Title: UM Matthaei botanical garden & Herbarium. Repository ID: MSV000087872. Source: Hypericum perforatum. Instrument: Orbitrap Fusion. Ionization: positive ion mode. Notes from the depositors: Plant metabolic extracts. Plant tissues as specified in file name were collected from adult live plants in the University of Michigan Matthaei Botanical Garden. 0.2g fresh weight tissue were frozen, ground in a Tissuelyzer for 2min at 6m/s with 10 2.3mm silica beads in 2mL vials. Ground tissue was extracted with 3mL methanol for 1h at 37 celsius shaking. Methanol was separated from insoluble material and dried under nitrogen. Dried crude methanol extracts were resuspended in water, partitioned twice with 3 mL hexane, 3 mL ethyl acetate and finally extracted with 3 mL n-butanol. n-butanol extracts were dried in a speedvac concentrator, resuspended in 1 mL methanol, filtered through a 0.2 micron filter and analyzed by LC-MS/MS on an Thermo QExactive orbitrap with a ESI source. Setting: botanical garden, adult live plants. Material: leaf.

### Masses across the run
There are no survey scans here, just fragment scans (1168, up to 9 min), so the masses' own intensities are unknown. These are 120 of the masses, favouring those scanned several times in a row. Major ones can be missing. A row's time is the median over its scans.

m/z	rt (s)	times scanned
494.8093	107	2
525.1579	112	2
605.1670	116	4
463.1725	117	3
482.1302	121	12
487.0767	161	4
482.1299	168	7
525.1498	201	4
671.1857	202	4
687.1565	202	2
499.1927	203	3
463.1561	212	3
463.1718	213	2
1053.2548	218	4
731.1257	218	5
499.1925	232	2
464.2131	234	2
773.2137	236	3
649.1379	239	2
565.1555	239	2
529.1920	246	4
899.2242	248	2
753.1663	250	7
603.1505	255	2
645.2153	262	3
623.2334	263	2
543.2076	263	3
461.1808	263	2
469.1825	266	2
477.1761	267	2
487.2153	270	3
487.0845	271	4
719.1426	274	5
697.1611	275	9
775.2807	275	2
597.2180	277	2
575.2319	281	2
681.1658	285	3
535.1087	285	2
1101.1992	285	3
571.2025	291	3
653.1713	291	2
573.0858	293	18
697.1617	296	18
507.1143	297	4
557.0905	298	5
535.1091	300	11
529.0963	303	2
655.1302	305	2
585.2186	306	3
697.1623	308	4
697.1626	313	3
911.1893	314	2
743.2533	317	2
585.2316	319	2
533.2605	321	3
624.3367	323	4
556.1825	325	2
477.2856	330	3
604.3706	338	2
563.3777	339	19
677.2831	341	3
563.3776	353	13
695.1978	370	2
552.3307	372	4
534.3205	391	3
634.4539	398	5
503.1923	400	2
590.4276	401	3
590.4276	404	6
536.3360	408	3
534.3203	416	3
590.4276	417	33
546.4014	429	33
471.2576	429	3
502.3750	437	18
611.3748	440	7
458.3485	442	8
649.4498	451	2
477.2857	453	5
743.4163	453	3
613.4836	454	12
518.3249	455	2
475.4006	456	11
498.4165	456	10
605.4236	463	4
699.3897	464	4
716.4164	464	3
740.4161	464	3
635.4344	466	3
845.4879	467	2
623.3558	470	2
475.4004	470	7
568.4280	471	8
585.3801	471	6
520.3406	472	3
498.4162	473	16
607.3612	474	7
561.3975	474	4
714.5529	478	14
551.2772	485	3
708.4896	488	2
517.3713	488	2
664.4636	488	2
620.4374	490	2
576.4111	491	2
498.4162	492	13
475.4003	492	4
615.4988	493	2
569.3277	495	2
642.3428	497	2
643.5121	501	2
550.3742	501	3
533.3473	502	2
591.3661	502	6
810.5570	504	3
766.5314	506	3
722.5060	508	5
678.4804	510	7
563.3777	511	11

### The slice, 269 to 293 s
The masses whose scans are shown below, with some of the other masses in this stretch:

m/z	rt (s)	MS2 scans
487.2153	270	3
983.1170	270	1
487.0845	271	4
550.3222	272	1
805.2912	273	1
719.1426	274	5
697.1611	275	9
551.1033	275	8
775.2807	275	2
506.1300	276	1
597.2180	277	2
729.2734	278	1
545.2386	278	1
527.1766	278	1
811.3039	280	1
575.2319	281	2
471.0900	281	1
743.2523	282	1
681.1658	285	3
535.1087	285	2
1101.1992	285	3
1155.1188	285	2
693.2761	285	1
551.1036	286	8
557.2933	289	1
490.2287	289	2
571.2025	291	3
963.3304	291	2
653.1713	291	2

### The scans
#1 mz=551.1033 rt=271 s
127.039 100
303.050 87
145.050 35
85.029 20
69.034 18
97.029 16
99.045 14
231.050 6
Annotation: [M+H]+ of C24H22O15; a weak lead is Quercetin 3-O-malonylglucoside, O=C(O)CC(=O)OCC1OC(Oc2c(-c3ccc(O)c(O)c3)oc3cc(O)cc(O)c3c2=O)C(O)C(O)C1O or something close to it. Estimated probability 0.67. Likely class: Flavonoids.
Annotated peaks: 231.050: C9H11O7+ | 145.050: C6H9O4+ | 127.039: C6H7O3+ | 99.045: C5H7O2+ | 97.029: C5H5O2+ | 85.029: C4H5O2+ | 69.034: C4H5O+

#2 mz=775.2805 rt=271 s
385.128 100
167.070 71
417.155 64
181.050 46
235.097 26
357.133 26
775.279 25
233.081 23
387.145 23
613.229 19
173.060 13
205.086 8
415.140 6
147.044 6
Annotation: Ion formula C38H47O17+; adduct and structure open. Estimated probability 0.97. Likely class: Lignan glycosides.
Annotated peaks: 775.279: C38H47O17+ (precursor) | 613.229: C32H37O12+ | 417.155: C22H25O8+ | 415.140: C22H23O8+ | 387.145: C21H23O7+ | 235.097: C13H15O4+ | 233.081: C13H13O4+ | 205.086: C12H13O3+ | 181.050: C9H9O4+ | 173.060: C11H9O2+ | 167.070: C9H11O3+ | 147.044: C9H7O2+

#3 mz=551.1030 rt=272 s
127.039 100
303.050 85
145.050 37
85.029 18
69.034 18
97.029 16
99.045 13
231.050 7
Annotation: Formula C24H22O15, ion [M+H]+. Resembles Quercetin 3-O-malonylglucoside (O=C(O)CC(=O)OCC1OC(Oc2c(-c3ccc(O)c(O)c3)oc3cc(O)cc(O)c3c2=O)C(O)C(O)C1O) but not peak for peak; possibly an isomer.
Annotated peaks: 303.050: C15H11O7+ | 231.050: C9H11O7+ | 145.050: C6H9O4+ | 127.039: C6H7O3+ | 99.045: C5H7O2+ | 97.029: C5H5O2+ | 85.029: C4H5O2+ | 69.034: C4H5O+

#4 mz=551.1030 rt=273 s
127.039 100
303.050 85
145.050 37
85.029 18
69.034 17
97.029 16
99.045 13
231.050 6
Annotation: Tentative: Quercetin 3-O-malonylglucoside (C24H22O15, [M+H]+), O=C(O)CC(=O)OCC1OC(Oc2c(-c3ccc(O)c(O)c3)oc3cc(O)cc(O)c3c2=O)C(O)C(O)C1O, or a close isomer.
Annotated peaks: 303.050: C15H11O7+ | 145.050: C6H9O4+ | 127.039: C6H7O3+ | 99.045: C5H7O2+ | 97.029: C5H5O2+ | 85.029: C4H5O2+ | 69.034: C4H5O+

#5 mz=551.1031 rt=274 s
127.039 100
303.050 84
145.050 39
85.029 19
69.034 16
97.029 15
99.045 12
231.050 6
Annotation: C24H22O15, [M+H]+: Quercetin 3-O-malonylglucoside or an isomer (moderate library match). O(c1c(-c2ccc(O)c(O)c2)oc2cc(O)cc(O)c2c1=O)C1OC(COC(=O)CC(=O)O)C(O)C(O)C1O.
Annotated peaks: 303.050: C15H11O7+ | 145.050: C6H9O4+ | 127.039: C6H7O3+ | 99.045: C5H7O2+ | 97.029: C5H5O2+ | 85.029: C4H5O2+ | 69.034: C4H5O+

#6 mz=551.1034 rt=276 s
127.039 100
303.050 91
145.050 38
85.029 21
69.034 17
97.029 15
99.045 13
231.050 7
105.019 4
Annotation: [M+H]+, C24H22O15, c1(O)ccc(-c2oc3cc(O)cc(O)c3c(=O)c2OC2OC(COC(=O)CC(=O)O)C(O)C(O)C2O)cc1O, Quercetin 3-O-malonylglucoside [level 2] Stereochemistry is not determined.
Annotated peaks: 303.050: C15H11O7+ | 231.050: C9H11O7+ | 145.050: C6H9O4+ | 127.039: C6H7O3+ | 105.019: C3H5O4+ | 99.045: C5H7O2+ | 97.029: C5H5O2+ | 85.029: C4H5O2+ | 69.034: C4H5O+

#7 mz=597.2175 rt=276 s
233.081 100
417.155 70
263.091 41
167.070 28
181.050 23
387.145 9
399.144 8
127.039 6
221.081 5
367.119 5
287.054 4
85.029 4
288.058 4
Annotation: Ion formula C28H37O14+; adduct and structure open.

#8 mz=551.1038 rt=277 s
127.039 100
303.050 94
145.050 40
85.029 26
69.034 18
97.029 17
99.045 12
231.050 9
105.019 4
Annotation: [M+H]+, C24H22O15, O=C(O)CC(=O)OCC1OC(Oc2c(-c3ccc(O)c(O)c3)oc3cc(O)cc(O)c3c2=O)C(O)C(O)C1O, Quercetin 3-O-malonylglucoside [level 2] Stereochemistry is not determined.
Annotated peaks: 303.050: C15H11O7+ | 231.050: C9H11O7+ | 145.050: C6H9O4+ | 127.039: C6H7O3+ | 105.019: C3H5O4+ | 99.045: C5H7O2+ | 97.029: C5H5O2+ | 85.029: C4H5O2+ | 69.034: C4H5O+

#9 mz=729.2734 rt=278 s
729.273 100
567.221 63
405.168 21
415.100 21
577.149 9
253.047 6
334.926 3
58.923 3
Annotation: Tentative composition C35H46NaO15+. Estimated probability 0.84.
Annotated peaks: 729.273: C35H46NaO15+ (precursor) | 567.221: C29H36NaO10+ | 405.168: C23H26NaO5+

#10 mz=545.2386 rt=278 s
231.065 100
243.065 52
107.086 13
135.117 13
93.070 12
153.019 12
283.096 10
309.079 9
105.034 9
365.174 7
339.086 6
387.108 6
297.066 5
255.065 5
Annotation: Ion formula C29H37O10+; adduct and structure open.

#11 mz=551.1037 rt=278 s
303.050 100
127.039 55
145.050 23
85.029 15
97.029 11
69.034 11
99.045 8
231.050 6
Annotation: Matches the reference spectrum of Quercetin 3-O-malonylglucoside. Formula C24H22O15, ion [M+H]+, structure O=C(O)CC(=O)OCC1OC(Oc2c(-c3ccc(O)c(O)c3)oc3cc(O)cc(O)c3c2=O)C(O)C(O)C1O. Regioisomers cannot be ruled out by MS2.
Annotated peaks: 303.050: C15H11O7+ | 231.050: C9H11O7+ | 145.050: C6H9O4+ | 127.039: C6H7O3+ | 99.045: C5H7O2+ | 97.029: C5H5O2+ | 85.029: C4H5O2+ | 69.034: C4H5O+

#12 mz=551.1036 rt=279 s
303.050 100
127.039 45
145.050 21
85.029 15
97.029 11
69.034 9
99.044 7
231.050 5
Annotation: Putatively Quercetin 3-O-malonylglucoside (C24H22O15, [M+H]+): O=C(O)CC(=O)OCC1OC(Oc2c(-c3ccc(O)c(O)c3)oc3cc(O)cc(O)c3c2=O)C(O)C(O)C1O Stereochemistry is not determined. Belongs to Phenylpropanoids and polyketides / Flavonoids.
Annotated peaks: 303.050: C15H11O7+ | 145.050: C6H9O4+ | 127.039: C6H7O3+ | 99.044: C5H7O2+ | 97.029: C5H5O2+ | 85.029: C4H5O2+ | 69.034: C4H5O+

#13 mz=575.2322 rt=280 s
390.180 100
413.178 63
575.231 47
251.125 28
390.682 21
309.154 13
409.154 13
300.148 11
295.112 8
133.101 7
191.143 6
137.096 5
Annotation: Ion formula C24H40NaO14+; adduct and structure open. A better scan would help confirm this.

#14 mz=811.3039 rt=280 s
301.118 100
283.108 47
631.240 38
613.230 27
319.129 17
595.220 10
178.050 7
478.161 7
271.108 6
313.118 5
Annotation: Tentative composition C39H47N4O15+. Estimated probability 0.60.
Annotated peaks: 595.220: C32H35O11+ | 478.161: C25H24N3O7+ | 319.129: C16H19N2O5+ | 301.118: C16H17N2O4+ | 283.108: C16H15N2O3+ | 271.108: C15H15N2O3+

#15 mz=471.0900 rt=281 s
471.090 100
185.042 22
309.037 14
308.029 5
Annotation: Likely Kaempferol-3-O-glucoside, O=c1c(OC2OC(CO)C(O)C(O)C2O)c(-c2ccc(O)cc2)oc2cc(O)cc(O)c12 or a close isomer (C21H20O11, [M+Na]+). Estimated probability 0.82.
Annotated peaks: 471.090: C21H20NaO11+ (precursor) | 308.029: C15H9NaO6+• | 185.042: C6H10NaO5+

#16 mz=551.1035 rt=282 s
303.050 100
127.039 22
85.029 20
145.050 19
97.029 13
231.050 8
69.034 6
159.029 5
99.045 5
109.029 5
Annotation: Neutral formula C24H22O15 ([M+H]+); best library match Quercetin 3-O-malonylglucoside, SMILES C(C(=O)O)C(=O)OCC1OC(Oc2c(-c3ccc(O)c(O)c3)oc3cc(O)cc(O)c3c2=O)C(O)C(O)C1O. A positional isomer or stereoisomer could give the same spectrum.
Annotated peaks: 231.050: C9H11O7+ | 159.029: C6H7O5+ | 145.050: C6H9O4+ | 127.039: C6H7O3+ | 109.029: C6H5O2+ | 99.045: C5H7O2+ | 97.029: C5H5O2+ | 85.029: C4H5O2+ | 69.034: C4H5O+

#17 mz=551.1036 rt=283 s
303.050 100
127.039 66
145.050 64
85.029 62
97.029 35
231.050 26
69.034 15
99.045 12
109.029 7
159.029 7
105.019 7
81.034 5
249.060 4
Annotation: [M+H]+ of Quercetin 3-O-malonylglucoside (C24H22O15); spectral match. C(C(=O)O)C(=O)OCC1OC(Oc2c(-c3ccc(O)c(O)c3)oc3cc(O)cc(O)c3c2=O)C(O)C(O)C1O Isomers are not excluded.
Annotated peaks: 303.050: C15H11O7+ | 231.050: C9H11O7+ | 159.029: C6H7O5+ | 145.050: C6H9O4+ | 127.039: C6H7O3+ | 109.029: C6H5O2+ | 105.019: C3H5O4+ | 99.045: C5H7O2+ | 97.029: C5H5O2+ | 85.029: C4H5O2+ | 81.034: C5H5O+ | 69.034: C4H5O+

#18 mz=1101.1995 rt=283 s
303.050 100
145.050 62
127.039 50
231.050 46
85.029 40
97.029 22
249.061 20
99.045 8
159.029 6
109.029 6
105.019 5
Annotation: Ion formula C48H45O30+; adduct and structure open. Estimated probability 0.99. Likely class: Flavonoids.
Annotated peaks: 249.061: C9H13O8+ | 231.050: C9H11O7+ | 159.029: C6H7O5+ | 145.050: C6H9O4+ | 127.039: C6H7O3+ | 109.029: C6H5O2+ | 105.019: C3H5O4+ | 99.045: C5H7O2+ | 97.029: C5H5O2+ | 85.029: C4H5O2+

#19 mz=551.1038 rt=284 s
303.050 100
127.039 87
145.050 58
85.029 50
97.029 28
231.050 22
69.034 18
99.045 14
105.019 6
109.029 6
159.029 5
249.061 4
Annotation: [M+H]+, C24H22O15, O=C(O)CC(=O)OCC1OC(Oc2c(-c3ccc(O)c(O)c3)oc3cc(O)cc(O)c3c2=O)C(O)C(O)C1O, Quercetin 3-O-malonylglucoside [level 2] Stereochemistry is not determined. Belongs to Phenylpropanoids and polyketides > Flavonoids.
Annotated peaks: 303.050: C15H11O7+ | 231.050: C9H11O7+ | 159.029: C6H7O5+ | 145.050: C6H9O4+ | 127.039: C6H7O3+ | 109.029: C6H5O2+ | 105.019: C3H5O4+ | 99.045: C5H7O2+ | 97.029: C5H5O2+ | 85.029: C4H5O2+ | 69.034: C4H5O+

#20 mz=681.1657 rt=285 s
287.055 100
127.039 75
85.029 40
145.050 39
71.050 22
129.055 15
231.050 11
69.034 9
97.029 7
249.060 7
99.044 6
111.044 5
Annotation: Ion formula C30H33O18+; adduct and structure open. Estimated probability 1.00. Likely class: Flavonoids.
Annotated peaks: 231.050: C9H11O7+ | 145.050: C6H9O4+ | 129.055: C6H9O3+ | 127.039: C6H7O3+ | 111.044: C6H7O2+ | 99.044: C5H7O2+ | 97.029: C5H5O2+ | 85.029: C4H5O2+ | 71.050: C4H7O+ | 69.034: C4H5O+

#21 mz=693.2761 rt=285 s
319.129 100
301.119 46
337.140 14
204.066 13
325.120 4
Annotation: Ion C35H41N4O11+, likely [M+H]+ of C35H40N4O11; structure open. Estimated probability 0.74.
Candidates for C35H40N4O11 [M+H]+, with the chance of each: 0.11 COC(=O)C1C(=O)c2c([nH]c(Cc3[nH]c(C=O)c(C)c3CCO)c2C)C1c1[nH]c(C=C2NC(=O)C(C(O)CO)=C2CO)c(C)c1CCC(=O)O (in silico) | 0.89 other
Annotated peaks: 337.140: C16H21N2O6+ | 325.120: C18H17N2O4+ | 319.129: C16H19N2O5+ | 301.119: C16H17N2O4+ | 204.066: C11H10NO3+

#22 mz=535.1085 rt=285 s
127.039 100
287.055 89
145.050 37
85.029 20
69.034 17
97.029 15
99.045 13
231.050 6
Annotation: Ion formula C24H23O14+; adduct and structure open. Estimated probability 1.00.
Annotated peaks: 145.050: C6H9O4+ | 127.039: C6H7O3+ | 99.045: C5H7O2+ | 97.029: C5H5O2+ | 85.029: C4H5O2+ | 69.034: C4H5O+

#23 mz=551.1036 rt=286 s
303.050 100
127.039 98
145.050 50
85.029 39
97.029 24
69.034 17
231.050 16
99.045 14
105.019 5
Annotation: Neutral formula C24H22O15 ([M+H]+); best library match Quercetin 3-O-malonylglucoside, SMILES O=C(O)CC(=O)OCC1OC(Oc2c(-c3ccc(O)c(O)c3)oc3cc(O)cc(O)c3c2=O)C(O)C(O)C1O. No standard was run, so an isomer is possible. Belongs to Flavonoids.
Annotated peaks: 231.050: C9H11O7+ | 145.050: C6H9O4+ | 127.039: C6H7O3+ | 105.019: C3H5O4+ | 99.045: C5H7O2+ | 97.029: C5H5O2+ | 85.029: C4H5O2+ | 69.034: C4H5O+

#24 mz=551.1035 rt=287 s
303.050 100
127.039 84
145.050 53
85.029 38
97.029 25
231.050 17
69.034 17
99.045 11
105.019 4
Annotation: [M+H]+, C24H22O15, O=C(O)CC(=O)OCC1OC(Oc2c(-c3ccc(O)c(O)c3)oc3cc(O)cc(O)c3c2=O)C(O)C(O)C1O, Quercetin 3-O-malonylglucoside [level 2] Stereochemistry is not determined.
Annotated peaks: 303.050: C15H11O7+ | 231.050: C9H11O7+ | 145.050: C6H9O4+ | 127.039: C6H7O3+ | 105.019: C3H5O4+ | 99.045: C5H7O2+ | 97.029: C5H5O2+ | 85.029: C4H5O2+ | 69.034: C4H5O+

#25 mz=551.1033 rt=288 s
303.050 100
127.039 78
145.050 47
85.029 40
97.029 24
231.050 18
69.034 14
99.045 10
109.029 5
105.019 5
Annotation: Putatively Quercetin 3-O-malonylglucoside (C24H22O15, [M+H]+): O=C(O)CC(=O)OCC1OC(Oc2c(-c3ccc(O)c(O)c3)oc3cc(O)cc(O)c3c2=O)C(O)C(O)C1O A positional isomer or stereoisomer could give the same spectrum.
Annotated peaks: 231.050: C9H11O7+ | 145.050: C6H9O4+ | 127.039: C6H7O3+ | 109.029: C6H5O2+ | 105.019: C3H5O4+ | 99.045: C5H7O2+ | 97.029: C5H5O2+ | 85.029: C4H5O2+ | 69.034: C4H5O+

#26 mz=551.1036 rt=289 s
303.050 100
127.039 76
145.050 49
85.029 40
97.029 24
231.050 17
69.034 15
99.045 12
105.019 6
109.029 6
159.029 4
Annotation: [M+H]+ of Quercetin 3-O-malonylglucoside (C24H22O15); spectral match. C(=O)(CC(=O)O)OCC1OC(Oc2c(-c3ccc(O)c(O)c3)oc3cc(O)cc(O)c3c2=O)C(O)C(O)C1O Regioisomers cannot be ruled out by MS2. (Phenylpropanoids and polyketides / Flavonoids).
Annotated peaks: 231.050: C9H11O7+ | 159.029: C6H7O5+ | 145.050: C6H9O4+ | 127.039: C6H7O3+ | 109.029: C6H5O2+ | 105.019: C3H5O4+ | 99.045: C5H7O2+ | 97.029: C5H5O2+ | 85.029: C4H5O2+ | 69.034: C4H5O+

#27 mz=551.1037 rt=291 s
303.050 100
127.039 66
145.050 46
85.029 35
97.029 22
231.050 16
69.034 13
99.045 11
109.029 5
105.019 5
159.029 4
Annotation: [M+H]+ of Quercetin 3-O-malonylglucoside (C24H22O15); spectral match. O=C(O)CC(=O)OCC1OC(Oc2c(-c3ccc(O)c(O)c3)oc3cc(O)cc(O)c3c2=O)C(O)C(O)C1O Isomers are not excluded.
Annotated peaks: 159.029: C6H7O5+ | 145.050: C6H9O4+ | 127.039: C6H7O3+ | 109.029: C6H5O2+ | 105.019: C3H5O4+ | 99.045: C5H7O2+ | 97.029: C5H5O2+ | 85.029: C4H5O2+ | 69.034: C4H5O+

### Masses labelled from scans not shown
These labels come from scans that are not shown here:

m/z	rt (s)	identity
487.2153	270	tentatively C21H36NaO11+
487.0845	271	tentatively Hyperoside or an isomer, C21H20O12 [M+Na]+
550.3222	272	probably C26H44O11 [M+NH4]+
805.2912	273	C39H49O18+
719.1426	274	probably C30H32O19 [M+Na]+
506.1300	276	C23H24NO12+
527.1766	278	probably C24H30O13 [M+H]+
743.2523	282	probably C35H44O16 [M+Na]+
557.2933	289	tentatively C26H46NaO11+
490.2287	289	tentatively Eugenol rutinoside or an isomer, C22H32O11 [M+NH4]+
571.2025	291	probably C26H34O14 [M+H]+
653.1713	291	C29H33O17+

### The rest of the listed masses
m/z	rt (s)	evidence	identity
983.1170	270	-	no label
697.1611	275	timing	probably [M+H]+ of the molecule that gives 719.1426 (C30H32O19)
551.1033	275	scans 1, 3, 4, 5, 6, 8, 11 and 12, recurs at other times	putatively Quercetin 3-O-malonylglucoside or an isomer, C24H22O15 [M+H]+ (perhaps background, or a peak's tail)
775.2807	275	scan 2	C38H47O17+
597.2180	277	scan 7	probably C28H37O14+
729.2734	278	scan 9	tentatively C35H46NaO15+
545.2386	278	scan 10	probably C29H37O10+
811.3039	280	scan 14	tentatively C39H47N4O15+
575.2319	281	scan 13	probably C24H40NaO14+
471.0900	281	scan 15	likely Kaempferol-3-O-glucoside or an isomer, C21H20O11 [M+Na]+
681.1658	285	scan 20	C30H33O18+
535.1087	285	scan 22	C24H23O14+
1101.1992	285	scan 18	C48H45O30+
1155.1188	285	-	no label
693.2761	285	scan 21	probably C35H40N4O11 [M+H]+
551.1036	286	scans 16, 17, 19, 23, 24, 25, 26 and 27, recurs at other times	putatively Quercetin 3-O-malonylglucoside or an isomer, C24H22O15 [M+H]+ (perhaps background, or a peak's tail)
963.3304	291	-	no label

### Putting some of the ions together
- At 274 s, 2 masses probably come from one molecule, C30H32O19: 719.1426 [M+Na]+ and 697.1611 [M+H]+.